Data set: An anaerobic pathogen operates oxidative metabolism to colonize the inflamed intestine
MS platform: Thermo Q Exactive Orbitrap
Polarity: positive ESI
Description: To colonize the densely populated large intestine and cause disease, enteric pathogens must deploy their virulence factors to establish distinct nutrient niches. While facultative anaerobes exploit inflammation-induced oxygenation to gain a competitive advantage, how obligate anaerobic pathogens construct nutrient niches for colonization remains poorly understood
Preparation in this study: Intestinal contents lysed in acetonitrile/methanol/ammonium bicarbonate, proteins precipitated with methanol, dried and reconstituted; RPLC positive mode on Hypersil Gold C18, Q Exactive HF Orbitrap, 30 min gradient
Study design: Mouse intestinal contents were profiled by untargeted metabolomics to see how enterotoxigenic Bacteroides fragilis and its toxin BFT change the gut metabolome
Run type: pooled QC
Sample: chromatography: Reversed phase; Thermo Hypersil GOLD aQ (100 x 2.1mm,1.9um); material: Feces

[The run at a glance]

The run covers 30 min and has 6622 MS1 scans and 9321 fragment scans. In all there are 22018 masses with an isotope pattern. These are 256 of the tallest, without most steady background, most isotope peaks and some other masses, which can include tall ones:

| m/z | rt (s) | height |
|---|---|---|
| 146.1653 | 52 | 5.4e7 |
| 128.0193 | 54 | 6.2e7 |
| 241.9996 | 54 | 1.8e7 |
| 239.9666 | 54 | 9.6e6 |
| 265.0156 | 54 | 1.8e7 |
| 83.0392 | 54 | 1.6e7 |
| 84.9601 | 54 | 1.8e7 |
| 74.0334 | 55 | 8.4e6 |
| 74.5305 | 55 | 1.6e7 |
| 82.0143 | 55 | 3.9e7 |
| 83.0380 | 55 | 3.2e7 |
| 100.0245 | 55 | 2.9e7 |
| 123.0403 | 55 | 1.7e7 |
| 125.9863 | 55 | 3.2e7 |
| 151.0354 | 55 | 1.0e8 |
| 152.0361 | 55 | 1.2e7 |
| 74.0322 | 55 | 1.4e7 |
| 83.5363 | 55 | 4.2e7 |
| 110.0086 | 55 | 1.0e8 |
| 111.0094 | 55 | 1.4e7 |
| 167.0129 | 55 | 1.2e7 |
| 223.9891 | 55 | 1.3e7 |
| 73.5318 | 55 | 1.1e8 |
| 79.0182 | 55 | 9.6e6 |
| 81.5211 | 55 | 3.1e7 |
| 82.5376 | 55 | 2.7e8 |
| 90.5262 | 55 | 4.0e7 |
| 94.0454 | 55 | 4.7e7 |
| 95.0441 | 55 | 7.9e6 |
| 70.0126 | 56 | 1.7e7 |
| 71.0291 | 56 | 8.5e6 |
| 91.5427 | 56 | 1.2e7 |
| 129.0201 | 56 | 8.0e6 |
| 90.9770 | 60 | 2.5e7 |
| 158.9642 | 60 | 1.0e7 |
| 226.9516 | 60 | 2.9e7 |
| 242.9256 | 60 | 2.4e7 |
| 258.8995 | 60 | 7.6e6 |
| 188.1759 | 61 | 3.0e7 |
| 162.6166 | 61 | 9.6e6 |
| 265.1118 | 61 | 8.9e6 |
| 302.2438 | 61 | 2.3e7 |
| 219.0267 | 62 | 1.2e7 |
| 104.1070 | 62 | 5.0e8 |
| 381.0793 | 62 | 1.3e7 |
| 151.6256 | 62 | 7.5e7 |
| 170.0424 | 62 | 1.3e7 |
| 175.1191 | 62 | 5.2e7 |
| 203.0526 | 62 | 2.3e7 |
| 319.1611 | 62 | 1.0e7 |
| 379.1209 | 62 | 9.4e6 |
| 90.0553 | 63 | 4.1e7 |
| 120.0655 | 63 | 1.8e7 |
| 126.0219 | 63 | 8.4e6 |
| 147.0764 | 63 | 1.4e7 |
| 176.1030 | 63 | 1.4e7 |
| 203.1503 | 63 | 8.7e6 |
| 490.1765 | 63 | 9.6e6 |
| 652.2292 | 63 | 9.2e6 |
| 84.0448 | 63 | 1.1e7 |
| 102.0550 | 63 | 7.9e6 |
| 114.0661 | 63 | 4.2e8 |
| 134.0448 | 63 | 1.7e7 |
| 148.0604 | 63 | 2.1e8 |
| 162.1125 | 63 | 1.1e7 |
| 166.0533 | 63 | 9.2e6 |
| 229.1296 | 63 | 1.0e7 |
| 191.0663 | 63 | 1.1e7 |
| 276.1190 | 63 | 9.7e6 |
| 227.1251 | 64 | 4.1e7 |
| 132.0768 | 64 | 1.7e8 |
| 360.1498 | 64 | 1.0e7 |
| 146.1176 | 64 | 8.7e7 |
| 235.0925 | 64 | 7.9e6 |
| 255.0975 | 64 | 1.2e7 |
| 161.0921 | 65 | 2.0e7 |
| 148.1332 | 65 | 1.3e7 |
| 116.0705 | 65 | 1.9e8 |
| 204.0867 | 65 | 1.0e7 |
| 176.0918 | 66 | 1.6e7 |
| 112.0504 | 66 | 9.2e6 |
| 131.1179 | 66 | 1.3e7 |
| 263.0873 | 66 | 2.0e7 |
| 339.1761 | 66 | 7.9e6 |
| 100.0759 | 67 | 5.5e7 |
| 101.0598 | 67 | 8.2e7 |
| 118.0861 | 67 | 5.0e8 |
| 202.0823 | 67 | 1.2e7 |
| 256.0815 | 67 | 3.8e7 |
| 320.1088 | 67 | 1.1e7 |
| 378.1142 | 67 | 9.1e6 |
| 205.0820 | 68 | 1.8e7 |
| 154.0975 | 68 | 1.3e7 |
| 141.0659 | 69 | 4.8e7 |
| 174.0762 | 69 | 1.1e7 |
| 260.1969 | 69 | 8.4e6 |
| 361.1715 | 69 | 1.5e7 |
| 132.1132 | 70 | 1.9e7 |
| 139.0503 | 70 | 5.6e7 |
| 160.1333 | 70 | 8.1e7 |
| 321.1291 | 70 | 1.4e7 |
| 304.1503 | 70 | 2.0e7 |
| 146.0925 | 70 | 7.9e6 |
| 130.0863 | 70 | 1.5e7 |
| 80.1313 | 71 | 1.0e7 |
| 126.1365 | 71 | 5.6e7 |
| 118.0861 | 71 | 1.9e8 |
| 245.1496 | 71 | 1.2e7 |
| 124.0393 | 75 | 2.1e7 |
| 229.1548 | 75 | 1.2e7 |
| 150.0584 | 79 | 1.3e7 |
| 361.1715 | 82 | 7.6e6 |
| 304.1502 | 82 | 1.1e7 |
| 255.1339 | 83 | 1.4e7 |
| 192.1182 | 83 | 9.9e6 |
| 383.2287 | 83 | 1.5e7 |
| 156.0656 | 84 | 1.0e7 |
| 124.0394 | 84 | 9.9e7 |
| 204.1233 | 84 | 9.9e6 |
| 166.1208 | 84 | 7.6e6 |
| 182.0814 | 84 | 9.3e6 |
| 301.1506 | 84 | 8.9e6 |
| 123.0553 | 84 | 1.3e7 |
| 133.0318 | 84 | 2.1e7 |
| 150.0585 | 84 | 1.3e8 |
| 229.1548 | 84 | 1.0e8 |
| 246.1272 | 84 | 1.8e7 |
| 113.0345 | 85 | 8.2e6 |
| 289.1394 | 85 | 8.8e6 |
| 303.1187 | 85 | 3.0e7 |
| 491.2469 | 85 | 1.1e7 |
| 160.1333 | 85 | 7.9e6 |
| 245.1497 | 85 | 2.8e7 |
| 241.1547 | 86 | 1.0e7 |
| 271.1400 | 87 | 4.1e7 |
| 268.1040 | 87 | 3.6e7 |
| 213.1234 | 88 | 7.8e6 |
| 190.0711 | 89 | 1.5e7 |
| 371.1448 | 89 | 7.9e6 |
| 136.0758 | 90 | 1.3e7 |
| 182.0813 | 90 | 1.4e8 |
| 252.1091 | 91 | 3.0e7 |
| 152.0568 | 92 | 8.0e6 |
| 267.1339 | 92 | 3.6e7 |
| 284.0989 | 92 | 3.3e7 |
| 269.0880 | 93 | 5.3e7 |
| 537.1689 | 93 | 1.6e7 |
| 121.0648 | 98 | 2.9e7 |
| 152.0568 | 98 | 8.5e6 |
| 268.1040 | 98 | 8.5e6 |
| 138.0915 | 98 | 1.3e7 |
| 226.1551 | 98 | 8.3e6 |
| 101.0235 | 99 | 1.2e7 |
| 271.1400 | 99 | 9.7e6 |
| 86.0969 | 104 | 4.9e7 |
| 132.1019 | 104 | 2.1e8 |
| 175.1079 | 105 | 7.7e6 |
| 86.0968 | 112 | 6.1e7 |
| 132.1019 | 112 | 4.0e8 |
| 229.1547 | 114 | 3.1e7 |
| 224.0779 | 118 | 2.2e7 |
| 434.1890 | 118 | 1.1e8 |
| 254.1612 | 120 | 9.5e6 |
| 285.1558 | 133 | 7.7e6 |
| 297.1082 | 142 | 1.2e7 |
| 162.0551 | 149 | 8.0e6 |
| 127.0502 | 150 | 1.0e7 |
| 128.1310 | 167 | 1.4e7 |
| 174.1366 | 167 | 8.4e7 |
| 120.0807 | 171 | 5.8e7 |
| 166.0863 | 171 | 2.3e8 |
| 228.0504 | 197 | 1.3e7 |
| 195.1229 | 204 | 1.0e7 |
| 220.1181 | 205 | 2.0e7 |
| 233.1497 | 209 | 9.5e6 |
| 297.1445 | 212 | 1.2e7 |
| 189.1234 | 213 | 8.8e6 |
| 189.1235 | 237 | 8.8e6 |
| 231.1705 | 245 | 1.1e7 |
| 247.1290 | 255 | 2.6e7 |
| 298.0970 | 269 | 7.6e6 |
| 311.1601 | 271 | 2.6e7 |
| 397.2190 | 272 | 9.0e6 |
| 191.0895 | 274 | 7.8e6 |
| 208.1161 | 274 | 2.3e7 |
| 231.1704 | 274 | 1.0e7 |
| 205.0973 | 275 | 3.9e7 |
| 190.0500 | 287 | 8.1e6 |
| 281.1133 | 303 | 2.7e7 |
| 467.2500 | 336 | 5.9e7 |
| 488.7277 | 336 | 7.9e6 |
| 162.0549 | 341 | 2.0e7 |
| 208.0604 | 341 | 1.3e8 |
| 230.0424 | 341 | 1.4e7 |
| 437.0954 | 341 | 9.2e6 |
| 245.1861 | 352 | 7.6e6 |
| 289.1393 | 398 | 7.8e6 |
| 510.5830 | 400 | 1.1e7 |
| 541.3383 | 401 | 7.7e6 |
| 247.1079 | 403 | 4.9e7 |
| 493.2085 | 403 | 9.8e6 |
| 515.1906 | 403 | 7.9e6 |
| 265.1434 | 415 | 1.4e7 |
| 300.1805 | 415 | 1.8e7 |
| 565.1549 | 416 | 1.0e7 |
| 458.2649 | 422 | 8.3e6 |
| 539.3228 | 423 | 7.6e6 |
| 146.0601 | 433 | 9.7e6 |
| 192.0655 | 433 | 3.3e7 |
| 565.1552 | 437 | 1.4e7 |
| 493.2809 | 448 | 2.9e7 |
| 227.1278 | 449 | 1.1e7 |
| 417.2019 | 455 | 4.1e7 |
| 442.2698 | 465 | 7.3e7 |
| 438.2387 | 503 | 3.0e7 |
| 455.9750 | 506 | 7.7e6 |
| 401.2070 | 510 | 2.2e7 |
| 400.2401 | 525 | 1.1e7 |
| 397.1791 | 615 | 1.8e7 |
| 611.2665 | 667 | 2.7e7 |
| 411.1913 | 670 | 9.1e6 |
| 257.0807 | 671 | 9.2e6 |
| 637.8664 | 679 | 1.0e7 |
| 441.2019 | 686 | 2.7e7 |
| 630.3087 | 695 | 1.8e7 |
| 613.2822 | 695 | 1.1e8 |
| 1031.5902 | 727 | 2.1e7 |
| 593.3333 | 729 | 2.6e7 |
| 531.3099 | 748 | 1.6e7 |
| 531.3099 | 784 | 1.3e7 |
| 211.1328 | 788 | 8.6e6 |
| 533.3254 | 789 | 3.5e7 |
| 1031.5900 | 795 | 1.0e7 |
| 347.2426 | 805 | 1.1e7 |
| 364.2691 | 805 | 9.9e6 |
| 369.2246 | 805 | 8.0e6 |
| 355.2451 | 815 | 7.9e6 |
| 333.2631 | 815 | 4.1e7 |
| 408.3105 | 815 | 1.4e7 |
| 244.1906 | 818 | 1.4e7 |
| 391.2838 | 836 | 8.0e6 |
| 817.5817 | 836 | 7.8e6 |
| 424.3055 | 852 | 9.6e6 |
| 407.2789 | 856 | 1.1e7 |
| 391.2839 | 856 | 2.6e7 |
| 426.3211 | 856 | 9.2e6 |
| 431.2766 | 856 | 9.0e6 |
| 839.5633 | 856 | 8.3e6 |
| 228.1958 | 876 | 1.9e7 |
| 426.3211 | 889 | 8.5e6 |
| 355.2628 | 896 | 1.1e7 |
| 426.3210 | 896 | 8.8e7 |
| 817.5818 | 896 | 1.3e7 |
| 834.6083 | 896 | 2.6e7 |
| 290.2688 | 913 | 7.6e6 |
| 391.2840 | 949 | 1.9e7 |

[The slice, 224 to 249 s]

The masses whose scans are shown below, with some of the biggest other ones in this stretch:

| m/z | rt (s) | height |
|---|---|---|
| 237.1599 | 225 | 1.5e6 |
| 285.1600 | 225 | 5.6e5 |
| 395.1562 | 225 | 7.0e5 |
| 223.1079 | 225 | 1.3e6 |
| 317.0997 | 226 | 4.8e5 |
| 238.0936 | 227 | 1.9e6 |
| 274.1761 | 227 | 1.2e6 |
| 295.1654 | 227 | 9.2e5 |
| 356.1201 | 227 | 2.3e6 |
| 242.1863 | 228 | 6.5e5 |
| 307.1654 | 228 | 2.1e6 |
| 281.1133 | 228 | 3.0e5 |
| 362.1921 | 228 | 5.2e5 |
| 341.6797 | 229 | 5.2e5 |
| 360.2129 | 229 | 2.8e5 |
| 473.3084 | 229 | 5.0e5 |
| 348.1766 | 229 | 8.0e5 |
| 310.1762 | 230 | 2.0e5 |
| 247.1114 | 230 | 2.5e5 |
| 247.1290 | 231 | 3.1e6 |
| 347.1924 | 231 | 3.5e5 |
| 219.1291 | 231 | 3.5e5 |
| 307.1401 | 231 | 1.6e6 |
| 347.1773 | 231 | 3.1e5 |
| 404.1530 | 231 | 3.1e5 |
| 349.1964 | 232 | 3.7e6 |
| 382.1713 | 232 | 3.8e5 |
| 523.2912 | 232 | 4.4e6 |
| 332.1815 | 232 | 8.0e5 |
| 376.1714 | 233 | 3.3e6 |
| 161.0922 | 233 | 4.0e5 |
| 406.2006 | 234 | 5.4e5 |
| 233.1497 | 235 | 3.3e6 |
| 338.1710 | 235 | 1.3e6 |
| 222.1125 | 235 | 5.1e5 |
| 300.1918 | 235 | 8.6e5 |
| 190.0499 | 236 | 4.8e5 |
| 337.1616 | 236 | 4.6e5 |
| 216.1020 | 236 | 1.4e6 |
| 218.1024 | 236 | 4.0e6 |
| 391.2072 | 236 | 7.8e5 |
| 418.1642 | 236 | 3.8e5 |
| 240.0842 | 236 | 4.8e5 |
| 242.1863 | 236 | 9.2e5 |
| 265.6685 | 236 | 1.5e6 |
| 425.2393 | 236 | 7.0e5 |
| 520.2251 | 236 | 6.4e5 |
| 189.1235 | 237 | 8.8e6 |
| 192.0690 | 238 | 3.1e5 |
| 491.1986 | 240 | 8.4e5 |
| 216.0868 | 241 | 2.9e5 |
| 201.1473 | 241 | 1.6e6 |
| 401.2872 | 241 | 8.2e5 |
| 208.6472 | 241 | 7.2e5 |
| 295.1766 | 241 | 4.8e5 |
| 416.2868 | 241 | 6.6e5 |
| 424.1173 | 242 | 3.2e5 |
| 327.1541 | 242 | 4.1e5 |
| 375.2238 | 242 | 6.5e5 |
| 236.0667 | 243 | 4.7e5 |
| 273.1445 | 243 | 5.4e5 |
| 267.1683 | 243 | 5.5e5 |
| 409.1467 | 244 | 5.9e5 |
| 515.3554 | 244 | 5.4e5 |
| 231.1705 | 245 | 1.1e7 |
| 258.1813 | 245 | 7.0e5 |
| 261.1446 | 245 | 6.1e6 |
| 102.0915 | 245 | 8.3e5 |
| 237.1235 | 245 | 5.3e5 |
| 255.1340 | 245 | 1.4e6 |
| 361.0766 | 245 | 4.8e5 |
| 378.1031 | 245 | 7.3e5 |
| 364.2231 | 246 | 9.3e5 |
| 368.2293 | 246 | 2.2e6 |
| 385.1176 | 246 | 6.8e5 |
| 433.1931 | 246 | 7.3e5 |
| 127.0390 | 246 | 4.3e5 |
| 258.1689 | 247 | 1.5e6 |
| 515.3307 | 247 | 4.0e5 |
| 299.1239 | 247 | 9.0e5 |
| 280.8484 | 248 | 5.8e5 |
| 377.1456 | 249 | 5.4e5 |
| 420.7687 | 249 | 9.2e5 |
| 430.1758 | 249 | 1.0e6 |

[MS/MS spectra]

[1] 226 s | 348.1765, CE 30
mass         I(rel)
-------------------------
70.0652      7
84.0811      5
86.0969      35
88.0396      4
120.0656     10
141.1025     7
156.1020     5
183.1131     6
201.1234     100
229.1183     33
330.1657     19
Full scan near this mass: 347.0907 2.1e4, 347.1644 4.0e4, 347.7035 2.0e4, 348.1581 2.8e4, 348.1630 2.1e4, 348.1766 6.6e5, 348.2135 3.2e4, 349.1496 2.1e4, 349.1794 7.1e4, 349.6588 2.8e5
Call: Fragments: 201.1234 C9H17N2O3+, 86.0969 C5H12N+. Ion C14H26N3O7+, likely [M+H]+ of C14H25N3O7; structure open. Estimated probability 0.96.
Possible structures for C14H25N3O7 [M+H]+ (probability): Asp-Leu-Thr, CC(C)CC(NC(=O)C(N)CC(=O)O)C(=O)NC(C(=O)O)C(C)O: 0.19 | Asp-Ile-Thr, CCC(C)C(NC(=O)C(N)CC(=O)O)C(=O)NC(C(=O)O)C(C)O: 0.13 | other: 0.68

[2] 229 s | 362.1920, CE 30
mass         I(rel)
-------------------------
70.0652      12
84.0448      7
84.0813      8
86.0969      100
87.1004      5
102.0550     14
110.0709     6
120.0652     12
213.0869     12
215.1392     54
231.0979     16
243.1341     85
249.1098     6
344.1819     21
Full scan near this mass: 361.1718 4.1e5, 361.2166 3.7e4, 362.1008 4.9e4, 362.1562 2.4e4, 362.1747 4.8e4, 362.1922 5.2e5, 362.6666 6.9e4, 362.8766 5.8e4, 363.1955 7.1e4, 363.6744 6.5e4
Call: Assigned ions: 344.1819 C15H26N3O6+, 243.1341 C11H19N2O4+, 215.1392 C10H19N2O3+, 86.0969 C5H12N+. Ion C15H28N3O7+, likely [M+H]+ of C15H27N3O7; structure open. Estimated probability 0.98. Likely class: Polypeptides.
Possible structures for C15H27N3O7 [M+H]+ (probability): Ile-Glu-Thr, CCC(C)C(N)C(=O)NC(CCC(=O)O)C(=O)NC(C(=O)O)C(C)O: 0.23 | Leu-Glu-Thr, CC(C)CC(N)C(=O)NC(CCC(=O)O)C(=O)NC(C(=O)O)C(C)O: 0.05 | other: 0.72

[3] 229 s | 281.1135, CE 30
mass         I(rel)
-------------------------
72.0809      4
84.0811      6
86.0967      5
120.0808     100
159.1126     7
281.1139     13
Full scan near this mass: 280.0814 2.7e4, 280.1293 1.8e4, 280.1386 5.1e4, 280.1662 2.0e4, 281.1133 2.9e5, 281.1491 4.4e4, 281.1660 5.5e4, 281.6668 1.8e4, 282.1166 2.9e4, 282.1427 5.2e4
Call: Peaks explained: 120.0808 C8H10N+, 86.0967 C5H12N+, 84.0811 C5H10N+, 72.0809 C4H10N+. Tentatively H-phe-asp-oh, NC(Cc1ccccc1)C(=O)NC(CC(=O)O)C(=O)O or a related isomer (C13H16N2O5, [M+H]+). Estimated probability 0.66. Likely class: Carboxylic acids and derivatives.

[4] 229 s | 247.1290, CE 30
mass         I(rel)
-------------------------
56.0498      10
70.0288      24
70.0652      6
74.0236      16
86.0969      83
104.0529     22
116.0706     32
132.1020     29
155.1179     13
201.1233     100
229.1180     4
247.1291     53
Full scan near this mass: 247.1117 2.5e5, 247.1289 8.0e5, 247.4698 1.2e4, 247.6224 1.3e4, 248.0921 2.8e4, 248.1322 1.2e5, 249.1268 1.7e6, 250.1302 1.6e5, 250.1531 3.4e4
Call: Fragments: 201.1233 C9H17N2O3+, 132.1020 C6H14NO2+, 116.0706 C5H10NO2+, 86.0969 C5H12N+, 74.0236 C2H4NO2+, 70.0288 C3H4NO+. Composition C10H19N2O5+; not identified further. Estimated probability 1.00.

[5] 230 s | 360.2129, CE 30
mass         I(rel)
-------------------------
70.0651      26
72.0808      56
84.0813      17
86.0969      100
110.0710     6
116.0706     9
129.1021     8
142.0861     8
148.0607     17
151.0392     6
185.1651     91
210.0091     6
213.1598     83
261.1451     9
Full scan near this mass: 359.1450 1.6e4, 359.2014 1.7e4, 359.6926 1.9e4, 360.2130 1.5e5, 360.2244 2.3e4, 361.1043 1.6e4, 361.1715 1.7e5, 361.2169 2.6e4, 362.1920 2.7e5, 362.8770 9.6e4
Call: Fragments: 185.1651 C10H21N2O+, 86.0969 C5H12N+. Ion C16H30N3O6+, likely [M+H]+ of C16H29N3O6; structure open. Estimated probability 0.97. Likely class: Polypeptides.
Possible structures for C16H29N3O6 [M+H]+ (probability): Val-Ile-Glu, CCC(C)C(NC(=O)C(N)C(C)C)C(=O)NC(CCC(=O)O)C(=O)O: 0.06 | Leu-Val-Glu, CC(C)CC(N)C(=O)NC(C(=O)NC(CCC(=O)O)C(=O)O)C(C)C: 0.04 | Ile-Val-Glu, CCC(C)C(N)C(=O)NC(C(=O)NC(CCC(=O)O)C(=O)O)C(C)C: 0.04 | other: 0.86

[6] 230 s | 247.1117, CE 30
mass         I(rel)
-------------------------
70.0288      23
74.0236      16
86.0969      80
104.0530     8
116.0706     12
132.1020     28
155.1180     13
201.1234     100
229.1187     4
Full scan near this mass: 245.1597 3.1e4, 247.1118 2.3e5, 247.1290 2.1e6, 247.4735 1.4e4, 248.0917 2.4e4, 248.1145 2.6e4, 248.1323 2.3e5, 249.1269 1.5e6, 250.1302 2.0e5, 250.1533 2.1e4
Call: Peaks explained: 201.1234 C9H17N2O3+, 86.0969 C5H12N+. Ion formula probably C10H19N2O3S+. Estimated probability 0.68. Likely class: Carboxylic acids and derivatives. The spectrum may be mixed.
Possible structures for C10H18N2O3S [M+H]+ (probability): Prolyl-Methionine, CSCCC(NC(=O)C1CCCN1)C(=O)O: 0.24 | other: 0.76

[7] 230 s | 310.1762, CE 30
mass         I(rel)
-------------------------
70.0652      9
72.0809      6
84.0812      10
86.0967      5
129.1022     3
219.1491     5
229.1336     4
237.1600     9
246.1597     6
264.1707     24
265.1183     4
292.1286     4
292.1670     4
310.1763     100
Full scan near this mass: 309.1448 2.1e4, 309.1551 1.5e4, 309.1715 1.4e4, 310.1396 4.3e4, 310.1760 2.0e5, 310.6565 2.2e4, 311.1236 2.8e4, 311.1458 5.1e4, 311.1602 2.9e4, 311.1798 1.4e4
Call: Precursor loses H2O to 292.1670, C2H7N to 265.1183, CH2O2 to 264.1707, CH2O2 + H2O to 246.1597. Ion formula probably C15H24N3O4+. The call may need more than this one scan. Estimated probability 0.82.
Possible structures for C15H23N3O4 [M+H]+ (probability): Pro-Pro-Pro, O=C(O)C1CCCN1C(=O)C1CCCN1C(=O)C1CCCN1: 0.47 | other: 0.53

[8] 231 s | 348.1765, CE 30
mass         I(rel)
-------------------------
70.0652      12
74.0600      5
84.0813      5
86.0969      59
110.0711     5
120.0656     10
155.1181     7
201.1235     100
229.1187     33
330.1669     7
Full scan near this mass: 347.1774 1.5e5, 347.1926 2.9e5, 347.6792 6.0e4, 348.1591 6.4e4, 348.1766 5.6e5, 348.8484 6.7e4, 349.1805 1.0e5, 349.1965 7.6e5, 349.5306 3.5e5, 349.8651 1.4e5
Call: Assigned product ions: 229.1187 C10H17N2O4+, 201.1235 C9H17N2O3+, 155.1181 C8H15N2O+, 120.0656 C4H10NO3+, 86.0969 C5H12N+, 70.0652 C4H8N+. Tentatively Ile-Asp-Thr, CCC(C)C(N)C(=O)NC(CC(=O)O)C(=O)NC(C(=O)O)C(C)O or a related isomer (C14H25N3O7, [M+H]+). Estimated probability 0.52. Likely class: Polypeptides.
Possible structures for C14H25N3O7 [M+H]+ (probability): Ile-Asp-Thr, CCC(C)C(N)C(=O)NC(CC(=O)O)C(=O)NC(C(=O)O)C(C)O: 0.20 | Leu-Asp-Thr, CC(C)CC(N)C(=O)NC(CC(=O)O)C(=O)NC(C(=O)O)C(C)O: 0.05 | other: 0.75

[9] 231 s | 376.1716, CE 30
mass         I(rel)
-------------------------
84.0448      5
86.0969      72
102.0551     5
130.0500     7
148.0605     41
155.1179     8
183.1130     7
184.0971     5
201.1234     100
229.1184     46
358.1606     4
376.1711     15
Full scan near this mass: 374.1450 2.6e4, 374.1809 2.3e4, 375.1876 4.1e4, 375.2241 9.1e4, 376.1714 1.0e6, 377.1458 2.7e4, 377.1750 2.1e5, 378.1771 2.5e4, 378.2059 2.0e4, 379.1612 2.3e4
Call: Fragments: 201.1234 C9H17N2O3+, 86.0969 C5H12N+. Ion C15H26N3O8+, likely [M+H]+ of C15H25N3O8; structure open. Estimated probability 0.99.
Possible structures for C15H25N3O8 [M+H]+ (probability): Asp-Ile-Glu, CCC(C)C(NC(=O)C(N)CC(=O)O)C(=O)NC(CCC(=O)O)C(=O)O: 0.11 | Asp-Leu-Glu, CC(C)CC(NC(=O)C(N)CC(=O)O)C(=O)NC(CCC(=O)O)C(=O)O: 0.09 | CC(C)CC(NC(=O)CC(N)C(=O)O)C(=O)NC(CCC(=O)O)C(=O)O (in silico): 0.04 | other: 0.76

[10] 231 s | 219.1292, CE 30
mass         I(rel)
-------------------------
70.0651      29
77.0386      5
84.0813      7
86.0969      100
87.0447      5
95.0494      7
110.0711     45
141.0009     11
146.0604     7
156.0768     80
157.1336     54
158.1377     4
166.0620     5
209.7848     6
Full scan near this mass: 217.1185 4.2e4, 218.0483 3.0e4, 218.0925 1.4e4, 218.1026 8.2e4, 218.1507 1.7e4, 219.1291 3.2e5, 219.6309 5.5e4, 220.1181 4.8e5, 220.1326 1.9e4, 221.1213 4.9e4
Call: Fragments with one fitting formula: 157.1336 C8H17N2O+, 86.0969 C5H12N+, 84.0813 C5H10N+, 70.0651 C4H8N+. No formula scored well. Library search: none.

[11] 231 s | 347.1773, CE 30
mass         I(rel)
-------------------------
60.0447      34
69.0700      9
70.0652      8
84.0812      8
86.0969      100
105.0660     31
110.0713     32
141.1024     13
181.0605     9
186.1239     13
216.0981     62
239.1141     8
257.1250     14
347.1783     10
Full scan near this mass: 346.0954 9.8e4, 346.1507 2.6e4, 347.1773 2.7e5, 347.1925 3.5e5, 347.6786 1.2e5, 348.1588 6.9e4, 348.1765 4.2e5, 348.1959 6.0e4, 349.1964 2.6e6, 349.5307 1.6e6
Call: Fragments with one fitting formula: 141.1024 C7H13N2O+, 110.0713 C5H8N3+, 105.0660 C3H9N2O2+, 86.0969 C5H12N+, 60.0447 C2H6NO+. No formula scored well. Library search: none. The spectrum may be mixed.

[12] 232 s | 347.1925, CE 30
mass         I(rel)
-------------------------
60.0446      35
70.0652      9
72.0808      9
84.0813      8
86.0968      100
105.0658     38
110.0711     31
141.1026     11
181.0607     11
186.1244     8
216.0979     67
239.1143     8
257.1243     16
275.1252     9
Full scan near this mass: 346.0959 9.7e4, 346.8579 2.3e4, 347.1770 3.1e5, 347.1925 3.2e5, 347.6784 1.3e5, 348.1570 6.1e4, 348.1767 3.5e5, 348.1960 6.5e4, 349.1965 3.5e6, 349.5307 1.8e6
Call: Assigned product ions: 216.0979 C8H14N3O4+, 86.0968 C5H12N+. Ion C14H27N4O6+, likely [M+H]+ of C14H26N4O6; structure open. Estimated probability 0.96.

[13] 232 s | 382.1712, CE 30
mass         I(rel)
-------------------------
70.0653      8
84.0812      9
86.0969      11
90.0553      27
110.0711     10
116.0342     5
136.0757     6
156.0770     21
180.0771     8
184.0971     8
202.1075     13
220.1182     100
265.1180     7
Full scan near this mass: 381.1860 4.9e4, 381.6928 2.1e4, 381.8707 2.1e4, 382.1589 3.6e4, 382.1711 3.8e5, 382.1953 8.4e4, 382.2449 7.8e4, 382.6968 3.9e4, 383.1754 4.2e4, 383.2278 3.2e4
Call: Precursor loses C6H10O5 to 220.1182, C6H12O6 to 202.1075. Assigned ions: 220.1182 C9H18NO5+, 90.0553 C3H8NO2+. Tentatively CC(C)(COC1OC(CO)C(O)C(O)C1O)C(O)C(=O)NCCC(=O)O or a related isomer (C15H27NO10, [M+H]+). Estimated probability 0.50.

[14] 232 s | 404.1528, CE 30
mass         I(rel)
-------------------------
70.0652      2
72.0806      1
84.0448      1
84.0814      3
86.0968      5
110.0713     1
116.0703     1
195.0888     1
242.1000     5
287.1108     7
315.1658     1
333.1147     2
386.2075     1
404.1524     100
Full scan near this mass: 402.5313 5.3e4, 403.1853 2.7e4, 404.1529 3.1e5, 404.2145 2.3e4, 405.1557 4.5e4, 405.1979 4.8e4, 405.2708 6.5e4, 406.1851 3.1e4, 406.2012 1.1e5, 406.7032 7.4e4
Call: Comes out with scan 13, and together they fit one molecule, C15H27NO10, as [M+H]+ there and [M+Na]+ here. That would make the ion C15H27NNaO10+.

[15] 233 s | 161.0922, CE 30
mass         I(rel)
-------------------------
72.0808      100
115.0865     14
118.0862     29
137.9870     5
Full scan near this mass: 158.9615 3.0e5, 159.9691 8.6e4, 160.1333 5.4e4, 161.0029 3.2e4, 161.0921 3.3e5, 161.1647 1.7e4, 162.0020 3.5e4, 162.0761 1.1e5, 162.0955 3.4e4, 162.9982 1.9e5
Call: Precursor loses HNCO to 118.0862, CH2O2 to 115.0865. Fragments: 118.0862 C5H12NO2+, 115.0865 C5H11N2O+, 72.0808 C4H10N+. Likely N-carbamoyl-valine, CC(C)C(NC(N)=O)C(=O)O (C6H12N2O3, [M+H]+). Estimated probability 0.79. Likely class: Carboxylic acids and derivatives.
Possible structures for C6H12N2O3 [M+H]+ (probability): N-carbamoyl-valine, CC(C)C(NC(N)=O)C(=O)O: 0.79 | other: 0.21

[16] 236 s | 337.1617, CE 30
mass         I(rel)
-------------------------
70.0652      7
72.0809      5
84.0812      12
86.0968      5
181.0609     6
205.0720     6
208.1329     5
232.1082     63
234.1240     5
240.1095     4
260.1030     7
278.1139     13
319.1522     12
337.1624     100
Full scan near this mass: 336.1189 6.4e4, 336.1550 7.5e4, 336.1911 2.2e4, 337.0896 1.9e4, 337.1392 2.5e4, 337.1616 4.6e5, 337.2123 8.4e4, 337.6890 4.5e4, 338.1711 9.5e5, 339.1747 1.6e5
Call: Precursor loses H2O to 319.1522. Fragments with one fitting formula: 86.0968 C5H12N+, 84.0812 C5H10N+, 72.0809 C4H10N+, 70.0652 C4H8N+. No formula scored well. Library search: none.

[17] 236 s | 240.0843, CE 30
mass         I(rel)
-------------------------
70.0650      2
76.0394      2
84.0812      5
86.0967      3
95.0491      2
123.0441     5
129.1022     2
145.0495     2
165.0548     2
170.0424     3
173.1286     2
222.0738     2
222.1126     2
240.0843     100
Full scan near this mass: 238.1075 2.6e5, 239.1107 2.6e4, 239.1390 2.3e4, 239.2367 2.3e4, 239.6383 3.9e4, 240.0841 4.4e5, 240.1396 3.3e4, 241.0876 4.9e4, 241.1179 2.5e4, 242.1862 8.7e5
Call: Precursor loses H2O to 222.0738. Fragment formulas: 123.0441 C7H7O2+, 84.0812 C5H10N+. Likely 2-(butanoylamino)pentanedioic acid, CCCC(=O)NC(CCC(=O)O)C(=O)O or a close isomer (C9H15NO5, [M+Na]+). Estimated probability 0.75. Likely class: Carboxylic acids and derivatives.
Possible structures for C9H15NO5 [M+Na]+ (probability): 2-(butanoylamino)pentanedioic acid, CCCC(=O)NC(CCC(=O)O)C(=O)O: 0.33 | other: 0.67

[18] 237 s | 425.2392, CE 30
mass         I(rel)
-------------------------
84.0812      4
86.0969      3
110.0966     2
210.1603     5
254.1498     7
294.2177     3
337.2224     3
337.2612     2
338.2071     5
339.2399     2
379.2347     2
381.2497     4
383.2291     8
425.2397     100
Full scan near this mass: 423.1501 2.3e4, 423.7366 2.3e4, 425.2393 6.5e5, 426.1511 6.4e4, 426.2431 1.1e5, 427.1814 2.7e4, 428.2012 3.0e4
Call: Precursor loses C2H2O to 383.2291, CO2 to 381.2497, CH2O2 to 379.2347, C3H2O3 to 339.2399. Fragment formulas: 383.2291 C18H31N4O5+, 338.2071 C17H28N3O4+, 254.1498 C12H20N3O3+. Ion C20H33N4O6+, likely [M+H]+ of C20H32N4O6; structure open. Estimated probability 0.84. Likely class: Carboxylic acids and derivatives.

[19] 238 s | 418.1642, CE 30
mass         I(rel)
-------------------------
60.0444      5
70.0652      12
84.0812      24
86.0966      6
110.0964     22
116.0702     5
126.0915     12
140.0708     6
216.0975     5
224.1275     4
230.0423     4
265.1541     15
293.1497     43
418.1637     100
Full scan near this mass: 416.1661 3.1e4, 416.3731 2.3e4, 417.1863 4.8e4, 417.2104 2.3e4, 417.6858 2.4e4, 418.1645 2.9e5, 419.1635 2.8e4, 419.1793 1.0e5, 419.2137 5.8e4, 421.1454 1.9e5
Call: Fragments with one fitting formula: 140.0708 C7H10NO2+, 126.0915 C7H12NO+, 110.0964 C7H12N+, 84.0812 C5H10N+, 70.0652 C4H8N+. Candidate ion formulas, none certain: C17H28N3O7S+, score 0.49. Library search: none.

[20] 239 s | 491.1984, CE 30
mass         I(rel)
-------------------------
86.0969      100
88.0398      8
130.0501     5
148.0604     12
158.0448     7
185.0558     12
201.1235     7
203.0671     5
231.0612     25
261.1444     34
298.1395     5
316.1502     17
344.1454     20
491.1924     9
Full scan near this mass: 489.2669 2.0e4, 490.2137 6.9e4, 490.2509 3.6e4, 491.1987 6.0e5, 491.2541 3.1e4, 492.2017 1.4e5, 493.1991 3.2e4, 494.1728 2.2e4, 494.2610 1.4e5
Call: Ion C19H31N4O11+, likely [M+H]+ of C19H30N4O11; structure open. Estimated probability 0.82.
Possible structures for C19H30N4O11 [M+H]+ (probability): CC(C)CC(NC(=O)C(CC(=O)O)NC(=O)C(N)CC(=O)O)C(=O)NC(CCC(=O)O)C(=O)O (in silico): 0.07 | Asp-Leu-Glu-Asp, CC(C)CC(NC(=O)C(N)CC(=O)O)C(=O)NC(CCC(=O)O)C(=O)NC(CC(=O)O)C(=O)O: 0.03 | other: 0.90

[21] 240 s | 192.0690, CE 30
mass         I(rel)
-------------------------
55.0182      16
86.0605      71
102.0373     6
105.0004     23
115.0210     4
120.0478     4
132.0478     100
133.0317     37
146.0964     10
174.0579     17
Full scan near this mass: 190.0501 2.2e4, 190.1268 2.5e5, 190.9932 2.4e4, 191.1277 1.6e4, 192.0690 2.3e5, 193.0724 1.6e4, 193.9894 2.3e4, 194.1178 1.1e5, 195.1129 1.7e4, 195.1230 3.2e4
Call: Precursor loses H2O to 174.0579, C2H4O2 to 132.0478. Assigned product ions: 133.0317 C5H9O2S+, 132.0478 C5H10NOS+, 105.0004 C3H5O2S+, 86.0605 C4H8NO+. Likely 3-(2-acetamidoethylsulfanyl)propanoic acid, CC(=O)NCCSCCC(=O)O (C7H13NO3S, [M+H]+). Estimated probability 0.73. Likely class: Carboxylic acids and derivatives.
Possible structures for C7H13NO3S [M+H]+ (probability): 3-(2-acetamidoethylsulfanyl)propanoic acid, CC(=O)NCCSCCC(=O)O: 0.73 | other: 0.27

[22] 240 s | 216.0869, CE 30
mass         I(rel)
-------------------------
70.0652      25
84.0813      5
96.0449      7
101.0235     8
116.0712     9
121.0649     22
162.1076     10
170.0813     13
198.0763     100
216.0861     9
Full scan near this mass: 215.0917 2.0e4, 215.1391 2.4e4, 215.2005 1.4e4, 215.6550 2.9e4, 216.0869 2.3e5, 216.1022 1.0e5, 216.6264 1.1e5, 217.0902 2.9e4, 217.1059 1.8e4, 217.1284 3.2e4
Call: Precursor loses H2O to 198.0763. Fragment formulas: 198.0763 C9H12NO4+, 170.0813 C8H12NO3+, 121.0649 C8H9O+, 70.0652 C4H8N+. Likely Succinyl-L-proline, O=C(O)CCC(=O)N1CCCC1C(=O)O (C9H13NO5, [M+H]+). Estimated probability 0.76. Likely class: Carboxylic acids and derivatives. The spectrum may be mixed.
Possible structures for C9H13NO5 [M+H]+ (probability): Succinyl-L-proline, O=C(O)CCC(=O)N1CCCC1C(=O)O: 0.76 | other: 0.24

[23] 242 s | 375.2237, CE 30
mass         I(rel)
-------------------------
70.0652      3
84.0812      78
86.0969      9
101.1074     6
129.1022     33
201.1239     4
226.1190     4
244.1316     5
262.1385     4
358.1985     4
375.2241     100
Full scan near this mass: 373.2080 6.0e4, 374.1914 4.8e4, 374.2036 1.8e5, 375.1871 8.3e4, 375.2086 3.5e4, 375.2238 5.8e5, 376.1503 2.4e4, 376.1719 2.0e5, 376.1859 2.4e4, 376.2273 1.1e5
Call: Fragment formulas: 129.1022 C6H13N2O+, 101.1074 C5H13N2+, 86.0969 C5H12N+, 84.0812 C5H10N+. Ion C16H31N4O6+, likely [M+H]+ of C16H30N4O6; structure open. Estimated probability 0.96.
Possible structures for C16H30N4O6 [M+H]+ (probability): isoleucylaspartyllysine, CCC(C)C(N)C(=O)NC(CC(=O)O)C(=O)NC(CCCCN)C(=O)O: 0.24 | leucylaspartyllysine, CC(C)CC(N)C(=O)NC(CC(=O)O)C(=O)NC(CCCCN)C(=O)O: 0.07 | other: 0.69

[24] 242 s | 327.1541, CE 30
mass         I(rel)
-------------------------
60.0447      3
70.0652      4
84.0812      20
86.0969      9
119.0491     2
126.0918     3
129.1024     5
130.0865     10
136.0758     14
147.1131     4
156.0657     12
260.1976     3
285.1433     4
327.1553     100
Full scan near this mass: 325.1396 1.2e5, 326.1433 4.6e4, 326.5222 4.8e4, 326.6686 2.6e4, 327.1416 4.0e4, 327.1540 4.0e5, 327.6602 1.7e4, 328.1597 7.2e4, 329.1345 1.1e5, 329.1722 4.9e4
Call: Precursor loses C2H2O to 285.1433. Fragments: 156.0657 C7H10NO3+, 136.0758 C8H10NO+, 130.0865 C6H12NO2+, 129.1024 C6H13N2O+, 86.0969 C5H12N+, 84.0812 C5H10N+. Ion formula probably C15H23N2O6+. Estimated probability 0.60.

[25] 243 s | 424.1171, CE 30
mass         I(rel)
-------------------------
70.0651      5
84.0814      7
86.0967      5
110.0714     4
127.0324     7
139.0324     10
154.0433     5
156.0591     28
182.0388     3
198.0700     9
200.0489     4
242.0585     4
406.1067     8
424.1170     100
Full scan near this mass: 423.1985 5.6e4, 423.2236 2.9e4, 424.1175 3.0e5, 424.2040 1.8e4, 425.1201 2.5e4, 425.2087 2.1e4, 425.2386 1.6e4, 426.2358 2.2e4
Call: Precursor loses H2O to 406.1067. Candidate ion formulas, none certain: C18H22N3O7S+, score 0.86. If right, neutral C18H21N3O7S, [M+H]+. Under C18H22N3O7S+: assigned product ions: 198.0700 C8H12N3OS+, 156.0591 C6H10N3S+, 139.0324 C6H7N2S+. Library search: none.

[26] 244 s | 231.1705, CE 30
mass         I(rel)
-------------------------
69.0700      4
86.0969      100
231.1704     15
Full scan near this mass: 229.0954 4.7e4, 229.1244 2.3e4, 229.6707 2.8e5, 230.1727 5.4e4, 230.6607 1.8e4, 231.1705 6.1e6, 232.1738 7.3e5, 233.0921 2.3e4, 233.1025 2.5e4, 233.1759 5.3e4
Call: Assigned product ions: 86.0969 C5H12N+, 69.0700 C5H9+. Tentatively H-Ile-Val-OH, CCC(C)C(N)C(=O)NC(C(=O)O)C(C)C or a related isomer (C11H22N2O3, [M+H]+). Estimated probability 0.58. Likely class: Carboxylic acids and derivatives.
Possible structures for C11H22N2O3 [M+H]+ (probability): H-Ile-Val-OH, CCC(C)C(N)C(=O)NC(C(=O)O)C(C)C: 0.26 | Leucylvaline, CC(C)CC(N)C(=O)NC(C(=O)O)C(C)C: 0.06 | other: 0.68

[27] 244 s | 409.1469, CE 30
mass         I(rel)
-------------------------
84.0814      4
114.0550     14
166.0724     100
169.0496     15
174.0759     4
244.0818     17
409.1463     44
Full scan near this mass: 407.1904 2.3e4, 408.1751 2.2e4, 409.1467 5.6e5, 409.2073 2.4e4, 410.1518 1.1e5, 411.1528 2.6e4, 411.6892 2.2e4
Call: Candidate ion formulas, none certain: C16H21N6O7+, score 0.61. If right, neutral C16H20N6O7, [M+H]+. Under C16H21N6O7+: assigned ions: 244.0818 C10H14NO6+, 169.0496 C8H9O4+, 166.0724 C6H8N5O+. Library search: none.

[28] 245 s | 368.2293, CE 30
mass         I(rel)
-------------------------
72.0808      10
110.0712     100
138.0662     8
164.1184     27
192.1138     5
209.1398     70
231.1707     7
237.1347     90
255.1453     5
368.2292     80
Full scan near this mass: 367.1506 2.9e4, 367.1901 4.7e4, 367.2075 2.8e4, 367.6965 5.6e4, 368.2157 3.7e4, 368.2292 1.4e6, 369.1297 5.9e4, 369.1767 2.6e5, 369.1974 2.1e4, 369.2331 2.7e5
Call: Fragment formulas: 237.1347 C11H17N4O2+, 209.1398 C10H17N4O+, 164.1184 C9H14N3+, 138.0662 C6H8N3O+, 110.0712 C5H8N3+, 72.0808 C4H10N+. Ion C17H30N5O4+, likely [M+H]+ of C17H29N5O4; structure open. Estimated probability 0.98.
Possible structures for C17H29N5O4 [M+H]+ (probability): CCC(C)C(NC(=O)C(NC(=O)C(N)Cc1cnc[nH]1)C(C)C)C(=O)O: 0.17 | CC(C)CC(NC(=O)C(NC(=O)C(N)Cc1cnc[nH]1)C(C)C)C(=O)O: 0.06 | other: 0.77

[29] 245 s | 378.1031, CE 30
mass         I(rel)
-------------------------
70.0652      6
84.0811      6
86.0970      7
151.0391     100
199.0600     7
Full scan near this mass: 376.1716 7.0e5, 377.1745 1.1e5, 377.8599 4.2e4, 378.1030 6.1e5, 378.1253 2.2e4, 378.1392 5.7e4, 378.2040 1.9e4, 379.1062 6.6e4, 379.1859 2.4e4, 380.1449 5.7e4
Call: Fragments with one fitting formula: 84.0811 C5H10N+, 70.0652 C4H8N+. No formula scored well. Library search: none.

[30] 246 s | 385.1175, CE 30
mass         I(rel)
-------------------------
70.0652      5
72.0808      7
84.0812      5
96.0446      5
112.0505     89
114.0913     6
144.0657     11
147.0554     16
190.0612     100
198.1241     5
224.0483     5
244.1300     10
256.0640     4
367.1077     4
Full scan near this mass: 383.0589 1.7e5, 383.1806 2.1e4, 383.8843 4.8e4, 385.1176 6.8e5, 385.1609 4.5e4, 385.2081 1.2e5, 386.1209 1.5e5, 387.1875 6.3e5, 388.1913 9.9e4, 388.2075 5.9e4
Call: Candidate ion formulas, none certain: C15H21N4O6S+, score 0.69. If right, neutral C15H20N4O6S, [M+H]+. Under C15H21N4O6S+: assigned ions: 190.0612 C9H8N3O2+, 112.0505 C4H6N3O+. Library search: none.

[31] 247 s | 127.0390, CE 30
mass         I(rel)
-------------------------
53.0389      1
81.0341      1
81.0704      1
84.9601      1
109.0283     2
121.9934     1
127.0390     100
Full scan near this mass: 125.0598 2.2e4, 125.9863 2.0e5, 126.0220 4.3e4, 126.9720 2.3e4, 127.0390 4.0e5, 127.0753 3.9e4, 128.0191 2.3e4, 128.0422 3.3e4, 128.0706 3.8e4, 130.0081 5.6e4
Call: Precursor loses H2O to 109.0283, CH2O2 to 81.0341, C2H2O3 to 53.0389. Composition C6H7O3+; not identified further. A better scan would help confirm this. Estimated probability 0.98.

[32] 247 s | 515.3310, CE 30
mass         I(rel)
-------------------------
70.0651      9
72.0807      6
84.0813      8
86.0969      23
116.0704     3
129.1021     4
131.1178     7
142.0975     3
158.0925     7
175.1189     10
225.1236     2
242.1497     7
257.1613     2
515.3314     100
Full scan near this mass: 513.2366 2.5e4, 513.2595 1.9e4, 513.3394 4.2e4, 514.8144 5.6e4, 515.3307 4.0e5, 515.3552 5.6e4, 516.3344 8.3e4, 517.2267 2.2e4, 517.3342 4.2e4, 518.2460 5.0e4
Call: Ion formula probably C22H43N8O6+. Estimated probability 0.52.

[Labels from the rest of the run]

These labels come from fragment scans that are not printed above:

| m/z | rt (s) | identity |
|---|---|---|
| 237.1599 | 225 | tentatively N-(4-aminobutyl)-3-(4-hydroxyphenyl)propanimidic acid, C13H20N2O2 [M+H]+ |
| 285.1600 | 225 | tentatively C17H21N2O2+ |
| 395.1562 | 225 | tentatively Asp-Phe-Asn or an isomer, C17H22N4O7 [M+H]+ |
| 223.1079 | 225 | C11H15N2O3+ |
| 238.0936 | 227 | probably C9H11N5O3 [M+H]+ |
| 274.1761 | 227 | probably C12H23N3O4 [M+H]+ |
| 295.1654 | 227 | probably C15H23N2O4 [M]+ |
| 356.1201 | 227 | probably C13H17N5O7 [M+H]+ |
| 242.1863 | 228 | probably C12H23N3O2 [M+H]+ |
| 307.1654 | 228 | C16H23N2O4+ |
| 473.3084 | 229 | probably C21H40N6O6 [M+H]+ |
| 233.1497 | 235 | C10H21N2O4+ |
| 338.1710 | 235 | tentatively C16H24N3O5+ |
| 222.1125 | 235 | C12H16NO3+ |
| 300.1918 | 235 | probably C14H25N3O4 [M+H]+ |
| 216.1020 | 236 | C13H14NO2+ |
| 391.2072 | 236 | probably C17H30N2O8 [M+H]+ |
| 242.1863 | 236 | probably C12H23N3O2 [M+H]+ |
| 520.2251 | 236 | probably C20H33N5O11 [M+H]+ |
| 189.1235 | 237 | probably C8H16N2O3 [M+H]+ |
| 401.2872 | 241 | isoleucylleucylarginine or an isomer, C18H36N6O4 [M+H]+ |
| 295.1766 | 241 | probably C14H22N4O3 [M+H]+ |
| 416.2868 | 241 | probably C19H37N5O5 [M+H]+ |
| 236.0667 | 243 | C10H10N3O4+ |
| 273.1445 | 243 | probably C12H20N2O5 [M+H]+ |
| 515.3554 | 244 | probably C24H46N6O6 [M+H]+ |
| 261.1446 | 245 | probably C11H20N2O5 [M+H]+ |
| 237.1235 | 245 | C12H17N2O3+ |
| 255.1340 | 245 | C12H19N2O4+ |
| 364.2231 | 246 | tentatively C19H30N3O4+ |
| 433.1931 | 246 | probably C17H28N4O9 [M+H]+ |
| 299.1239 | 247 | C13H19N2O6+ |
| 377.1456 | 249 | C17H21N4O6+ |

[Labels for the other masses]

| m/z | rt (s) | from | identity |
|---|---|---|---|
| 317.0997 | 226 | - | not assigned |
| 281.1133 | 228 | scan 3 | tentatively H-phe-asp-oh or an isomer, C13H16N2O5 [M+H]+ |
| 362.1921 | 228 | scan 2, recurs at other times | probably C15H27N3O7 [M+H]+ (perhaps background, or a peak's tail) |
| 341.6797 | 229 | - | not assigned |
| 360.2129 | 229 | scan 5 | probably C16H29N3O6 [M+H]+ |
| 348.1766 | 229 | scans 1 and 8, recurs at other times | tentatively Ile-Asp-Thr or an isomer, C14H25N3O7 [M+H]+ (perhaps background, or a peak's tail) |
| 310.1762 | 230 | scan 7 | tentatively C15H24N3O4+ |
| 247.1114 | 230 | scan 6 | tentatively C10H19N2O3S+ (the spectrum may be mixed) |
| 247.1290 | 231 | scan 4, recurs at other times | C10H19N2O5+ (perhaps background, or a peak's tail) |
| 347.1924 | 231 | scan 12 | probably C14H26N4O6 [M+H]+ |
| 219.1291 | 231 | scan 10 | not assigned |
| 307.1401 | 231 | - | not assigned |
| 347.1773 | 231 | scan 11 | not assigned |
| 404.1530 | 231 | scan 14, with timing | probably [M+Na]+ of the molecule that gives 382.1713 (C15H27NO10) |
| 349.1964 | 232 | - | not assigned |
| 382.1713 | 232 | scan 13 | tentatively CC(C)(COC1OC(CO)C(O)C(O)C1O)C(O)C(=O)NCCC(=O)O or an isomer, C15H27NO10 [M+H]+ |
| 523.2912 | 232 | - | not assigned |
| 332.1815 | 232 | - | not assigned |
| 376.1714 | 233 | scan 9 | probably C15H25N3O8 [M+H]+ |
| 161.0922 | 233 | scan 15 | likely N-carbamoyl-valine, C6H12N2O3 [M+H]+ |
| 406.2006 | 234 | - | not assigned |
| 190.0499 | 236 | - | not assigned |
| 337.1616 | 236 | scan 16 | not assigned |
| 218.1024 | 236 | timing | probably [M+H]+ of the molecule that gives 240.0842 (likely 2-(butanoylamino)pentanedioic acid or an isomer) |
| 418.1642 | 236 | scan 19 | not assigned |
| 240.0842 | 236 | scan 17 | likely 2-(butanoylamino)pentanedioic acid or an isomer, C9H15NO5 [M+Na]+ |
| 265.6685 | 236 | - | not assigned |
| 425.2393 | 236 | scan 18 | probably C20H32N4O6 [M+H]+ |
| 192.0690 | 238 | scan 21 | likely 3-(2-acetamidoethylsulfanyl)propanoic acid, C7H13NO3S [M+H]+ |
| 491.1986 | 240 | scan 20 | probably C19H30N4O11 [M+H]+ |
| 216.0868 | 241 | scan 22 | likely Succinyl-L-proline, C9H13NO5 [M+H]+ (the spectrum may be mixed) |
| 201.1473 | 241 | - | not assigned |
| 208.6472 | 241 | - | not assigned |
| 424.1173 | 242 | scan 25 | not assigned |
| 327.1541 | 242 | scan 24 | tentatively C15H23N2O6+ |
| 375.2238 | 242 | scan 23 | probably C16H30N4O6 [M+H]+ |
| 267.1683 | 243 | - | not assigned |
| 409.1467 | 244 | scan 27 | not assigned |
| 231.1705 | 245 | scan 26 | tentatively H-Ile-Val-OH or an isomer, C11H22N2O3 [M+H]+ |
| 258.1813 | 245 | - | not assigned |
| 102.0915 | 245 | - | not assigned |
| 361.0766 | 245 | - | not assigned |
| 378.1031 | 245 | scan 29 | not assigned |
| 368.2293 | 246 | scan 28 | probably C17H29N5O4 [M+H]+ |
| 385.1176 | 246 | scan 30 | not assigned |
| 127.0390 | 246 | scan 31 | probably C6H7O3+ |
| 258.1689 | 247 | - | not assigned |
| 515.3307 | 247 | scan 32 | tentatively C22H43N8O6+ |
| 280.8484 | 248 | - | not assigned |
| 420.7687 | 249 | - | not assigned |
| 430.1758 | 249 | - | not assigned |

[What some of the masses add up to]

- At 232 s, 2 masses probably come from one molecule, tentatively CC(C)(COC1OC(CO)C(O)C(O)C1O)C(O)C(=O)NCCC(=O)O or an isomer (C15H27NO10): 382.1713 [M+H]+ and 404.1530 [M+Na]+.
- At 236 s, 2 masses probably come from one molecule, likely 2-(butanoylamino)pentanedioic acid or an isomer (C9H15NO5): 240.0842 [M+Na]+ and 218.1024 [M+H]+.